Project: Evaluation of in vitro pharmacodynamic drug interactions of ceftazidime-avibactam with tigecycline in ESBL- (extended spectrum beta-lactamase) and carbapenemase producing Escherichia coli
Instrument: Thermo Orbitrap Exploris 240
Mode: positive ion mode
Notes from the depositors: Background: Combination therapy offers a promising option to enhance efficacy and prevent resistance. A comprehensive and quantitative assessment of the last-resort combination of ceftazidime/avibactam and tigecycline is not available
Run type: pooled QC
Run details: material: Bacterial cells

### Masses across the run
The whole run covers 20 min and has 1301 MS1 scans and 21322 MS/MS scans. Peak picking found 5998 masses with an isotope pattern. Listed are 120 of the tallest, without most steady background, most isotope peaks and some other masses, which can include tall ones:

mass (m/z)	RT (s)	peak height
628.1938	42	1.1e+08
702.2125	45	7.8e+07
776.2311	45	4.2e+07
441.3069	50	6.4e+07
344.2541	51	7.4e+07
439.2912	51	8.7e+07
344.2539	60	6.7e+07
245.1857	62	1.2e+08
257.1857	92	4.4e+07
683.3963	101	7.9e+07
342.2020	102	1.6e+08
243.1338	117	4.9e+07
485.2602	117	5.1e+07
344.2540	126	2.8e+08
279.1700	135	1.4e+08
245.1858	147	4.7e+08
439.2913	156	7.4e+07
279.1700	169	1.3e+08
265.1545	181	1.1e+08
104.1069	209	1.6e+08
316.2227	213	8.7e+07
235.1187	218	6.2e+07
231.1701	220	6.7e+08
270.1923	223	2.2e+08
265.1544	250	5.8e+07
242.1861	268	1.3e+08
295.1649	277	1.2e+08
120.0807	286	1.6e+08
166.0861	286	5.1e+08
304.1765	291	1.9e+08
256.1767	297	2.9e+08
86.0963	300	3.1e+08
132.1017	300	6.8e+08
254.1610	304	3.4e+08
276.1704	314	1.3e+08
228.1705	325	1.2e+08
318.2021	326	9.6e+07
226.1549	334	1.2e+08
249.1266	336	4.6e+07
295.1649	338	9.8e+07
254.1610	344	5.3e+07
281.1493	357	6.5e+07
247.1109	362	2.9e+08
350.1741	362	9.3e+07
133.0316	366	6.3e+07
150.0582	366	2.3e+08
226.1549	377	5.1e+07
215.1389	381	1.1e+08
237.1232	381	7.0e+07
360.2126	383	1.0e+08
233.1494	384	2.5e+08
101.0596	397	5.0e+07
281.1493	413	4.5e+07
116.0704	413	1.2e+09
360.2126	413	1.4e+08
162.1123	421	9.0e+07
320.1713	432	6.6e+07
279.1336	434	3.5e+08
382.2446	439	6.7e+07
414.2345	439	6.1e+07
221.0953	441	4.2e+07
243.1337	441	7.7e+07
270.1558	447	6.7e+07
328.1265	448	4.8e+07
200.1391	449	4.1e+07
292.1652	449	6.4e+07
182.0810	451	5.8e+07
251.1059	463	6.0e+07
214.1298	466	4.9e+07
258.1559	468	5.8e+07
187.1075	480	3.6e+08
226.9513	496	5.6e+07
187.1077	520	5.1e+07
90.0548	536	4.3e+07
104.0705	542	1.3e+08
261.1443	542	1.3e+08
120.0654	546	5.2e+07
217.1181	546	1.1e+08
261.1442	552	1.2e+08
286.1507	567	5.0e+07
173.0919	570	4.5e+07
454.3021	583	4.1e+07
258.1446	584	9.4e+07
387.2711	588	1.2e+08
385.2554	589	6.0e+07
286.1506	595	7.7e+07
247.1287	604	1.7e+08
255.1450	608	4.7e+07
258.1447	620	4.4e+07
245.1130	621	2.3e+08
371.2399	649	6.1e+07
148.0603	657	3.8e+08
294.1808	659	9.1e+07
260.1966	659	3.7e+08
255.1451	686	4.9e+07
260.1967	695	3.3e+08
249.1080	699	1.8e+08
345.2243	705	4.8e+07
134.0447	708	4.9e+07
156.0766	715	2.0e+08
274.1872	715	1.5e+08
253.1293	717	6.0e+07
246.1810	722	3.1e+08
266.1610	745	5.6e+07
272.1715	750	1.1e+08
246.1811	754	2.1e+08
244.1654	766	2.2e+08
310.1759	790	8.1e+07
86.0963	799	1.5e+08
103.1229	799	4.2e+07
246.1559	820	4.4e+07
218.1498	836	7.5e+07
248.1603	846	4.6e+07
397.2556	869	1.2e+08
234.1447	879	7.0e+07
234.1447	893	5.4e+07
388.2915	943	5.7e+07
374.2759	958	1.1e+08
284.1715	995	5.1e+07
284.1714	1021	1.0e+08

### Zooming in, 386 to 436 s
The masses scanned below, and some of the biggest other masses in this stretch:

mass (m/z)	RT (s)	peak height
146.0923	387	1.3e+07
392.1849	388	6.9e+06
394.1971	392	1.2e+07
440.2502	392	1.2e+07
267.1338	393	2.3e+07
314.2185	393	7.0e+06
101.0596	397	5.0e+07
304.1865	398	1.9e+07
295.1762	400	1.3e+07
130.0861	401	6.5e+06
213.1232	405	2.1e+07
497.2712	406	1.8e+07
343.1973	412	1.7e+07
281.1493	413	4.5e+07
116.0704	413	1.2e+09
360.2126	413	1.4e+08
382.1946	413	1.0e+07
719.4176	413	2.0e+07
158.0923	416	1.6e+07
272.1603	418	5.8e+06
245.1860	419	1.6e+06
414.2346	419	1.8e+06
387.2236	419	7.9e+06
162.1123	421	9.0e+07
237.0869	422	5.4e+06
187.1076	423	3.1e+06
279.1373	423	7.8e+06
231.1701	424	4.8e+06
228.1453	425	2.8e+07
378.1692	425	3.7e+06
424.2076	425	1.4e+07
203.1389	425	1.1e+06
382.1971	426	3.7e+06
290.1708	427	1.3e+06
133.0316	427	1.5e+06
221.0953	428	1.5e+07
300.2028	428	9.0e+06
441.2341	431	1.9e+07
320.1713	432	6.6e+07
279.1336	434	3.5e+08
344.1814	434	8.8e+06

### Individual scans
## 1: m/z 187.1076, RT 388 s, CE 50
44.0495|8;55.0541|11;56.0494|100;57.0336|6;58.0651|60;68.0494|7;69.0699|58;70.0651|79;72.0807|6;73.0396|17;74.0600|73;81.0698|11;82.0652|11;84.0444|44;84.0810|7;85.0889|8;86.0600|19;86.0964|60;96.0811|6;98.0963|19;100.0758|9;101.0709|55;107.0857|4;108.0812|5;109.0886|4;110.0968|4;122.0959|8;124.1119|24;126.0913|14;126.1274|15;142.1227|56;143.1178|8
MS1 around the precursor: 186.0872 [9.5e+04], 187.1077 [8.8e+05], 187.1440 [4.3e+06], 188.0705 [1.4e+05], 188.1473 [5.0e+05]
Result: Composition C8H15N2O3+; not identified further.
Annotated peaks:
  44.0495 C2H6N+
  55.0541 C4H7+
  56.0494 C3H6N+
  57.0336 C3H5O+
  58.0651 C3H8N+
  68.0494 C4H6N+
  69.0699 C5H9+
  70.0651 C4H8N+
  72.0807 C4H10N+
  73.0396 C2H5N2O+
  74.0600 C3H8NO+
  81.0698 C6H9+
  82.0652 C5H8N+
  84.0444 C4H6NO+
  84.0810 C5H10N+
  86.0600 C4H8NO+
  86.0964 C5H12N+
  96.0811 C6H10N+
  98.0963 C6H12N+
  100.0758 C5H10NO+
  101.0709 C4H9N2O+
  108.0812 C7H10N+
  110.0968 C7H12N+
  126.0913 C7H12NO+
  143.1178 C7H15N2O+

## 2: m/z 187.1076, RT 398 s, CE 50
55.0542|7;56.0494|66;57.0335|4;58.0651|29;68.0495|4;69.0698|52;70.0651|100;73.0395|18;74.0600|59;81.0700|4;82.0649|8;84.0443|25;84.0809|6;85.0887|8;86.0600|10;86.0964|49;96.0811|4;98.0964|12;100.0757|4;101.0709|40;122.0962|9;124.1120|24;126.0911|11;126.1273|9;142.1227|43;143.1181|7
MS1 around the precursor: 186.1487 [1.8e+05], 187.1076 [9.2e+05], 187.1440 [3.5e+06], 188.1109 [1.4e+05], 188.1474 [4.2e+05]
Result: Composition C8H15N2O3+; not identified further. This scan alone may not settle the call. The spectrum may be mixed.
Annotated peaks:
  55.0542 C4H7+
  56.0494 C3H6N+
  57.0335 C3H5O+
  58.0651 C3H8N+
  68.0495 C4H6N+
  69.0698 C5H9+
  70.0651 C4H8N+
  73.0395 C2H5N2O+
  74.0600 C3H8NO+
  81.0700 C6H9+
  82.0649 C5H8N+
  84.0443 C4H6NO+
  84.0809 C5H10N+
  86.0600 C4H8NO+
  86.0964 C5H12N+
  96.0811 C6H10N+
  98.0964 C6H12N+
  100.0757 C5H10NO+
  101.0709 C4H9N2O+
  126.0911 C7H12NO+
  143.1181 C7H15N2O+

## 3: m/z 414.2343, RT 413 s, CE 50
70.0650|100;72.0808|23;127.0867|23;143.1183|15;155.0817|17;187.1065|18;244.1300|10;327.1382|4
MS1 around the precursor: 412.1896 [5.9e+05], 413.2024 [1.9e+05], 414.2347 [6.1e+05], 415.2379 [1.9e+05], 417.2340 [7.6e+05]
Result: Tentatively CC(N)C(=O)NC(C(=O)NCC(=O)N1CCCC1C(=O)NC(C)C(=O)O)C(C)C or a related isomer (C18H31N5O6, [M+H]+). Likely class: Polypeptides.
Annotated peaks:
  70.0650 C4H8N+
  72.0808 C4H10N+
  127.0867 C6H11N2O+
  143.1183 C7H15N2O+
  155.0817 C7H11N2O2+
Candidates for C18H31N5O6 [M+H]+, with the chance of each:
  CC(N)C(=O)NC(C(=O)NCC(=O)N1CCCC1C(=O)NC(C)C(=O)O)C(C)C 0.39
  CC(NC(=O)C1CCCN1C(=O)CNC(=O)C(C)NC(=O)C(N)C(C)C)C(=O)O (in silico) 0.03
  other 0.58

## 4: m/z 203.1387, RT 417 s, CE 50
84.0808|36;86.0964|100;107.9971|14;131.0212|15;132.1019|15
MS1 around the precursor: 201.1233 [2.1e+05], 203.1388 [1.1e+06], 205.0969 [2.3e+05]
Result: Ion C9H19N2O3+, likely [M+H]+ of C9H18N2O3; structure open. Likely class: Carboxylic acids and derivatives.
Annotated peaks:
  84.0808 C5H10N+
  86.0964 C5H12N+
  132.1019 C6H14NO2+
Candidates for C9H18N2O3 [M+H]+, with the chance of each:
  Ala-Ile, CCC(C)C(NC(=O)C(C)N)C(=O)O 0.42
  Ala-Leu, CC(C)CC(NC(=O)C(C)N)C(=O)O 0.03
  Leu-ala, CC(C)CC(N)C(=O)NC(C)C(=O)O 0.03
  other 0.52

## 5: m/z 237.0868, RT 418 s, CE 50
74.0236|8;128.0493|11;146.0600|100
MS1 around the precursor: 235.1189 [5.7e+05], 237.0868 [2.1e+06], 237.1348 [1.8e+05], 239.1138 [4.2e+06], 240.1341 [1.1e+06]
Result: Tentatively 3-(3-hydroxy-2-oxo-2,3-dihydro-1H-indol-3-yl)-alanine, NC(CC1(O)C(=O)Nc2ccccc21)C(=O)O or a related isomer (C11H12N2O4, [M+H]+).
Annotated peaks:
  74.0236 C2H4NO2+
  128.0493 C9H6N+
  146.0600 C9H8NO+
Candidates for C11H12N2O4 [M+H]+, with the chance of each:
  3-(3-hydroxy-2-oxo-2,3-dihydro-1H-indol-3-yl)-alanine, NC(CC1(O)C(=O)Nc2ccccc21)C(=O)O 0.40
  other 0.60

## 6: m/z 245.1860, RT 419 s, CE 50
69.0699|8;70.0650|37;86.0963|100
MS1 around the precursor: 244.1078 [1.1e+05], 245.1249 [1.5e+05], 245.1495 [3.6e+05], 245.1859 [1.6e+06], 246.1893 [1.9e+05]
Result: Tentatively H-Leu-Ile-OH, CCC(C)C(NC(=O)C(N)CC(C)C)C(=O)O or a related isomer (C12H24N2O3, [M+H]+). Likely class: Carboxylic acids and derivatives.
Annotated peaks:
  69.0699 C5H9+
  70.0650 C4H8N+
  86.0963 C5H12N+

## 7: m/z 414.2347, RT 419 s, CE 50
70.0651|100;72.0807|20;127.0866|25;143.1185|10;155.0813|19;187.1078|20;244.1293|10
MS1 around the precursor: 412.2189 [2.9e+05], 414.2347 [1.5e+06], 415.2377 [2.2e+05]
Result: Tentatively CC(N)C(=O)NC(C(=O)NCC(=O)N1CCCC1C(=O)NC(C)C(=O)O)C(C)C or a related isomer (C18H31N5O6, [M+H]+). Likely class: Polypeptides.
Annotated peaks:
  70.0651 C4H8N+
  72.0807 C4H10N+
  127.0866 C6H11N2O+
  143.1185 C7H15N2O+
  155.0813 C7H11N2O2+
  187.1078 C8H15N2O3+
  244.1293 C10H18N3O4+
Candidates for C18H31N5O6 [M+H]+, with the chance of each:
  CC(N)C(=O)NC(C(=O)NCC(=O)N1CCCC1C(=O)NC(C)C(=O)O)C(C)C 0.39
  CC(NC(=O)C1CCCN1C(=O)CNC(=O)C(C)NC(=O)C(N)C(C)C)C(=O)O (in silico) 0.03
  other 0.58

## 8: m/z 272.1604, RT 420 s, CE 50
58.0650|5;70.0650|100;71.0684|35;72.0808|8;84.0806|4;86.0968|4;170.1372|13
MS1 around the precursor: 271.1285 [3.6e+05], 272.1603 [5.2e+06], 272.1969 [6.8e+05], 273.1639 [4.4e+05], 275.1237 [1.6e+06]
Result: Tentatively Pro-Val-Gly, CC(C)C(NC(=O)C1CCCN1)C(=O)NCC(=O)O or a related isomer (C12H21N3O4, [M+H]+).
Annotated peaks:
  58.0650 C3H8N+
  70.0650 C4H8N+
  72.0808 C4H10N+
  84.0806 C5H10N+
  86.0968 C5H12N+
Candidates for C12H21N3O4 [M+H]+, with the chance of each:
  Pro-Val-Gly, CC(C)C(NC(=O)C1CCCN1)C(=O)NCC(=O)O 0.37
  other 0.63

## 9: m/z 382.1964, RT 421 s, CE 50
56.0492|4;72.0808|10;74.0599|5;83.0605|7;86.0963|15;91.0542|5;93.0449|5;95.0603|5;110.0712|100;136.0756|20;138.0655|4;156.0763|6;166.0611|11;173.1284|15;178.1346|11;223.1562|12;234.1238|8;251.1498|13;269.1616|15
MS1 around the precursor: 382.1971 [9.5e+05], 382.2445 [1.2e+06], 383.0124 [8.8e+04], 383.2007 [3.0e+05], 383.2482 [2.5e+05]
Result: Tentatively Thr-Val-Tyr, CC(C)C(NC(=O)C(N)C(C)O)C(=O)NC(Cc1ccc(O)cc1)C(=O)O or a related isomer (C18H27N3O6, [M+H]+). The spectrum may be mixed.
Annotated peaks:
  56.0492 C3H6N+
  72.0808 C4H10N+
  74.0599 C3H8NO+
  83.0605 C4H7N2+
  86.0963 C5H12N+
  91.0542 C7H7+
  93.0449 C5H5N2+
  95.0603 C5H7N2+
  110.0712 C5H8N3+
  136.0756 C8H10NO+
  138.0655 C6H8N3O+
  156.0763 C6H10N3O2+
  166.0611 C7H8N3O2+
  173.1284 C8H17N2O2+
  178.1346 C10H16N3+
  223.1562 C13H21NO2+•
  234.1238 C12H16N3O2+
  251.1498 C11H23O6+
  269.1616 C14H23NO4+•
Candidates for C18H27N3O6 [M+H]+, with the chance of each:
  Thr-Val-Tyr, CC(C)C(NC(=O)C(N)C(C)O)C(=O)NC(Cc1ccc(O)cc1)C(=O)O 0.36
  other 0.64

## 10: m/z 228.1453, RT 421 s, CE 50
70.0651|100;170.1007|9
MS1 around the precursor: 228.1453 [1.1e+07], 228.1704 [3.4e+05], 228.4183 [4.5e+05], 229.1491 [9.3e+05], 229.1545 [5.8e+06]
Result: Ion formula probably C9H18N5O2+.
Annotated peaks:
  70.0651 C4H8N+
Candidates for C9H17N5O2 [M+H]+, with the chance of each:
  CC1NC(=O)C(CCCNC(=N)N)NC1=O (in silico) 0.06
  C=CC(=O)NC(=O)C(N)CCCN=C(N)N (in silico) 0.05
  other 0.89

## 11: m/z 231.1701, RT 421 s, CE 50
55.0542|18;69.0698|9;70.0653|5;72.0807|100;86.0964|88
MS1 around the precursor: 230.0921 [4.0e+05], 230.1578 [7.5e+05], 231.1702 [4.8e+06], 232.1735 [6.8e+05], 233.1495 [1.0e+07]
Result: Likely Valylleucine, CC(C)CC(NC(=O)C(N)C(C)C)C(=O)O or a close isomer (C11H22N2O3, [M+H]+). Likely class: Carboxylic acids and derivatives.
Annotated peaks:
  55.0542 C4H7+
  69.0698 C5H9+
  70.0653 C4H8N+
  72.0807 C4H10N+
  86.0964 C5H12N+
Candidates for C11H22N2O3 [M+H]+, with the chance of each:
  Valylleucine, CC(C)CC(NC(=O)C(N)C(C)C)C(=O)O 0.29
  ValylIsoleucine, CCC(C)C(NC(=O)C(N)C(C)C)C(=O)O 0.04
  other 0.67

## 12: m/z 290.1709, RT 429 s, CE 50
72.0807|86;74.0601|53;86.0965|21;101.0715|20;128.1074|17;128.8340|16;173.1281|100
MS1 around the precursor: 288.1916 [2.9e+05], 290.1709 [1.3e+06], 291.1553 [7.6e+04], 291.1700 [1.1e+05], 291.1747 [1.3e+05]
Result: Tentatively Thr-Val-Ala, CC(NC(=O)C(NC(=O)C(N)C(C)O)C(C)C)C(=O)O or a related isomer (C12H23N3O5, [M+H]+).
Annotated peaks:
  72.0807 C4H10N+
  74.0601 C3H8NO+
  86.0965 C5H12N+
  101.0715 C4H9N2O+
  128.1074 C7H14NO+
  173.1281 C8H17N2O2+

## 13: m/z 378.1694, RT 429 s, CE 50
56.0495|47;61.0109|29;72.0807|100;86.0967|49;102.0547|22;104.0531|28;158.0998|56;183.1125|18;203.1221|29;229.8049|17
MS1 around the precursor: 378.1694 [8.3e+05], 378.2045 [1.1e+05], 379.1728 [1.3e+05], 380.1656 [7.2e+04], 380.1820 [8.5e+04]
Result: Ion C15H28N3O6S+, likely [M+H]+ of C15H27N3O6S; structure open.
Annotated peaks:
  56.0495 C3H6N+
  61.0109 C2H5S+
  72.0807 C4H10N+
  86.0967 C5H12N+
  102.0547 C4H8NO2+
  104.0531 C4H10NS+
  158.0998 C8H16NS+
  183.1125 C9H15N2O2+
  203.1221 C9H19N2OS+

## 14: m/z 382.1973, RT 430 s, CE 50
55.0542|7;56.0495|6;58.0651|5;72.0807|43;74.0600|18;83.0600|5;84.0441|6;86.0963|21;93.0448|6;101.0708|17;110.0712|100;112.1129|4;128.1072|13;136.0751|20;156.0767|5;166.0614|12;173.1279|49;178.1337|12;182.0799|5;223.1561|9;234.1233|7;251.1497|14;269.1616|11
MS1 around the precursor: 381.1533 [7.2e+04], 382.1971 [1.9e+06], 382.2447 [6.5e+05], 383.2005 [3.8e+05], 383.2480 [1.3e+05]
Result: Tentatively Thr-Val-Tyr, CC(C)C(NC(=O)C(N)C(C)O)C(=O)NC(Cc1ccc(O)cc1)C(=O)O or a related isomer (C18H27N3O6, [M+H]+).
Annotated peaks:
  55.0542 C4H7+
  56.0495 C3H6N+
  58.0651 C3H8N+
  72.0807 C4H10N+
  74.0600 C3H8NO+
  83.0600 C4H7N2+
  84.0441 C4H6NO+
  86.0963 C5H12N+
  93.0448 C5H5N2+
  101.0708 C4H9N2O+
  110.0712 C5H8N3+
  112.1129 C7H14N+
  128.1072 C7H14NO+
  136.0751 C8H10NO+
  156.0767 C6H10N3O2+
  166.0614 C7H8N3O2+
  173.1279 C8H17N2O2+
  178.1337 C10H16N3+
  234.1233 C12H16N3O2+
  251.1497 C11H23O6+
  269.1616 C14H23NO4+•
Candidates for C18H27N3O6 [M+H]+, with the chance of each:
  Thr-Val-Tyr, CC(C)C(NC(=O)C(N)C(C)O)C(=O)NC(Cc1ccc(O)cc1)C(=O)O 0.36
  other 0.64

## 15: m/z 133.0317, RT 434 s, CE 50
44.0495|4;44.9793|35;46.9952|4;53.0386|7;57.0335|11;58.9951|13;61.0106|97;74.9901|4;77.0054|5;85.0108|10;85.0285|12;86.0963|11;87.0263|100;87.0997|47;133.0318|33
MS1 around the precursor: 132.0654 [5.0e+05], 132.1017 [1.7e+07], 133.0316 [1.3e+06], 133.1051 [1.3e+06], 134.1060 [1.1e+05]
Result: Precursor loses CH2O2 to 87.0263, CH4S to 85.0285. Low-mass fragments fit 85.0285 C4H5O2+, 57.0335 C3H5O+, 53.0386 C4H5+. No formula scored well. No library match.

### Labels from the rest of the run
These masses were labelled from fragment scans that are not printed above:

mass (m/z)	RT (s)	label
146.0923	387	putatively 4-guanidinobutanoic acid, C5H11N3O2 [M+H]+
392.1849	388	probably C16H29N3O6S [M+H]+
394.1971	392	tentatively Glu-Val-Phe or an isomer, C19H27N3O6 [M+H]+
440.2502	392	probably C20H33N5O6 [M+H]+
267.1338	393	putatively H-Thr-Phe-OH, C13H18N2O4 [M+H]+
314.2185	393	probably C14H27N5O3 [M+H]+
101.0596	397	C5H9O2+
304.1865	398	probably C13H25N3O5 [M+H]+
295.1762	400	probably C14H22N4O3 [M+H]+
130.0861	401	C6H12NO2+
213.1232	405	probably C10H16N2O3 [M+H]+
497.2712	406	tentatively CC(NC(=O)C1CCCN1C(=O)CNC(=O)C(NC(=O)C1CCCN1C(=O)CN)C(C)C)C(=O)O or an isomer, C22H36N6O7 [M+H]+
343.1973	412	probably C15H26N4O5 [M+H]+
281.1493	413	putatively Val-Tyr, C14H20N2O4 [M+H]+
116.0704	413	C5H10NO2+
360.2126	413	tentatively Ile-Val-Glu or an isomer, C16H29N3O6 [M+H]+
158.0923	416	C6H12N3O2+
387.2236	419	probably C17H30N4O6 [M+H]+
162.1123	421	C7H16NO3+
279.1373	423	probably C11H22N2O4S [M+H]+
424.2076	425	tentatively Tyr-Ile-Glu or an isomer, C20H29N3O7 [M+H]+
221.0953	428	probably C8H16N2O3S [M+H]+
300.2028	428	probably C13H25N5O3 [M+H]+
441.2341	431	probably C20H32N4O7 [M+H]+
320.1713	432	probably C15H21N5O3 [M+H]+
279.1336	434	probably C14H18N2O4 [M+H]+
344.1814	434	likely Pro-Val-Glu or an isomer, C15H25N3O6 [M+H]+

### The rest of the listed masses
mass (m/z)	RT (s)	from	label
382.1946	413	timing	probably [M+Na]+ of the molecule that gives 360.2126 (tentatively Ile-Val-Glu or an isomer)
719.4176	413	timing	probably [2M+H]+ of the molecule that gives 360.2126 (tentatively Ile-Val-Glu or an isomer)
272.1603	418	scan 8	tentatively Pro-Val-Gly or an isomer, C12H21N3O4 [M+H]+
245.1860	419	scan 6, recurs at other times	tentatively H-Leu-Ile-OH or an isomer, C12H24N2O3 [M+H]+ (perhaps background, or a peak's tail)
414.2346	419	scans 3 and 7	tentatively CC(N)C(=O)NC(C(=O)NCC(=O)N1CCCC1C(=O)NC(C)C(=O)O)C(C)C or an isomer, C18H31N5O6 [M+H]+
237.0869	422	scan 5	tentatively 3-(3-hydroxy-2-oxo-2,3-dihydro-1H-indol-3-yl)-alanine or an isomer, C11H12N2O4 [M+H]+
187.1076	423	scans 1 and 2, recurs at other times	C8H15N2O3+ (perhaps background, or a peak's tail)
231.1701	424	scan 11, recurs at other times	likely Valylleucine or an isomer, C11H22N2O3 [M+H]+ (perhaps background, or a peak's tail)
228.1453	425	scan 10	tentatively C9H18N5O2+
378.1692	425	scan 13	probably C15H27N3O6S [M+H]+
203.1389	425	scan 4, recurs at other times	probably C9H18N2O3 [M+H]+ (perhaps background, or a peak's tail)
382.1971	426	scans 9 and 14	tentatively Thr-Val-Tyr or an isomer, C18H27N3O6 [M+H]+ (the spectrum may be mixed)
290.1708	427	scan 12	tentatively Thr-Val-Ala or an isomer, C12H23N3O5 [M+H]+
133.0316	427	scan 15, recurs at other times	unlabelled (perhaps background, or a peak's tail)

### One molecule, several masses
- At 413 s, 3 masses probably come from one molecule, tentatively Ile-Val-Glu or an isomer (C16H29N3O6): 360.2126 [M+H]+, 382.1946 [M+Na]+ and 719.4176 [2M+H]+.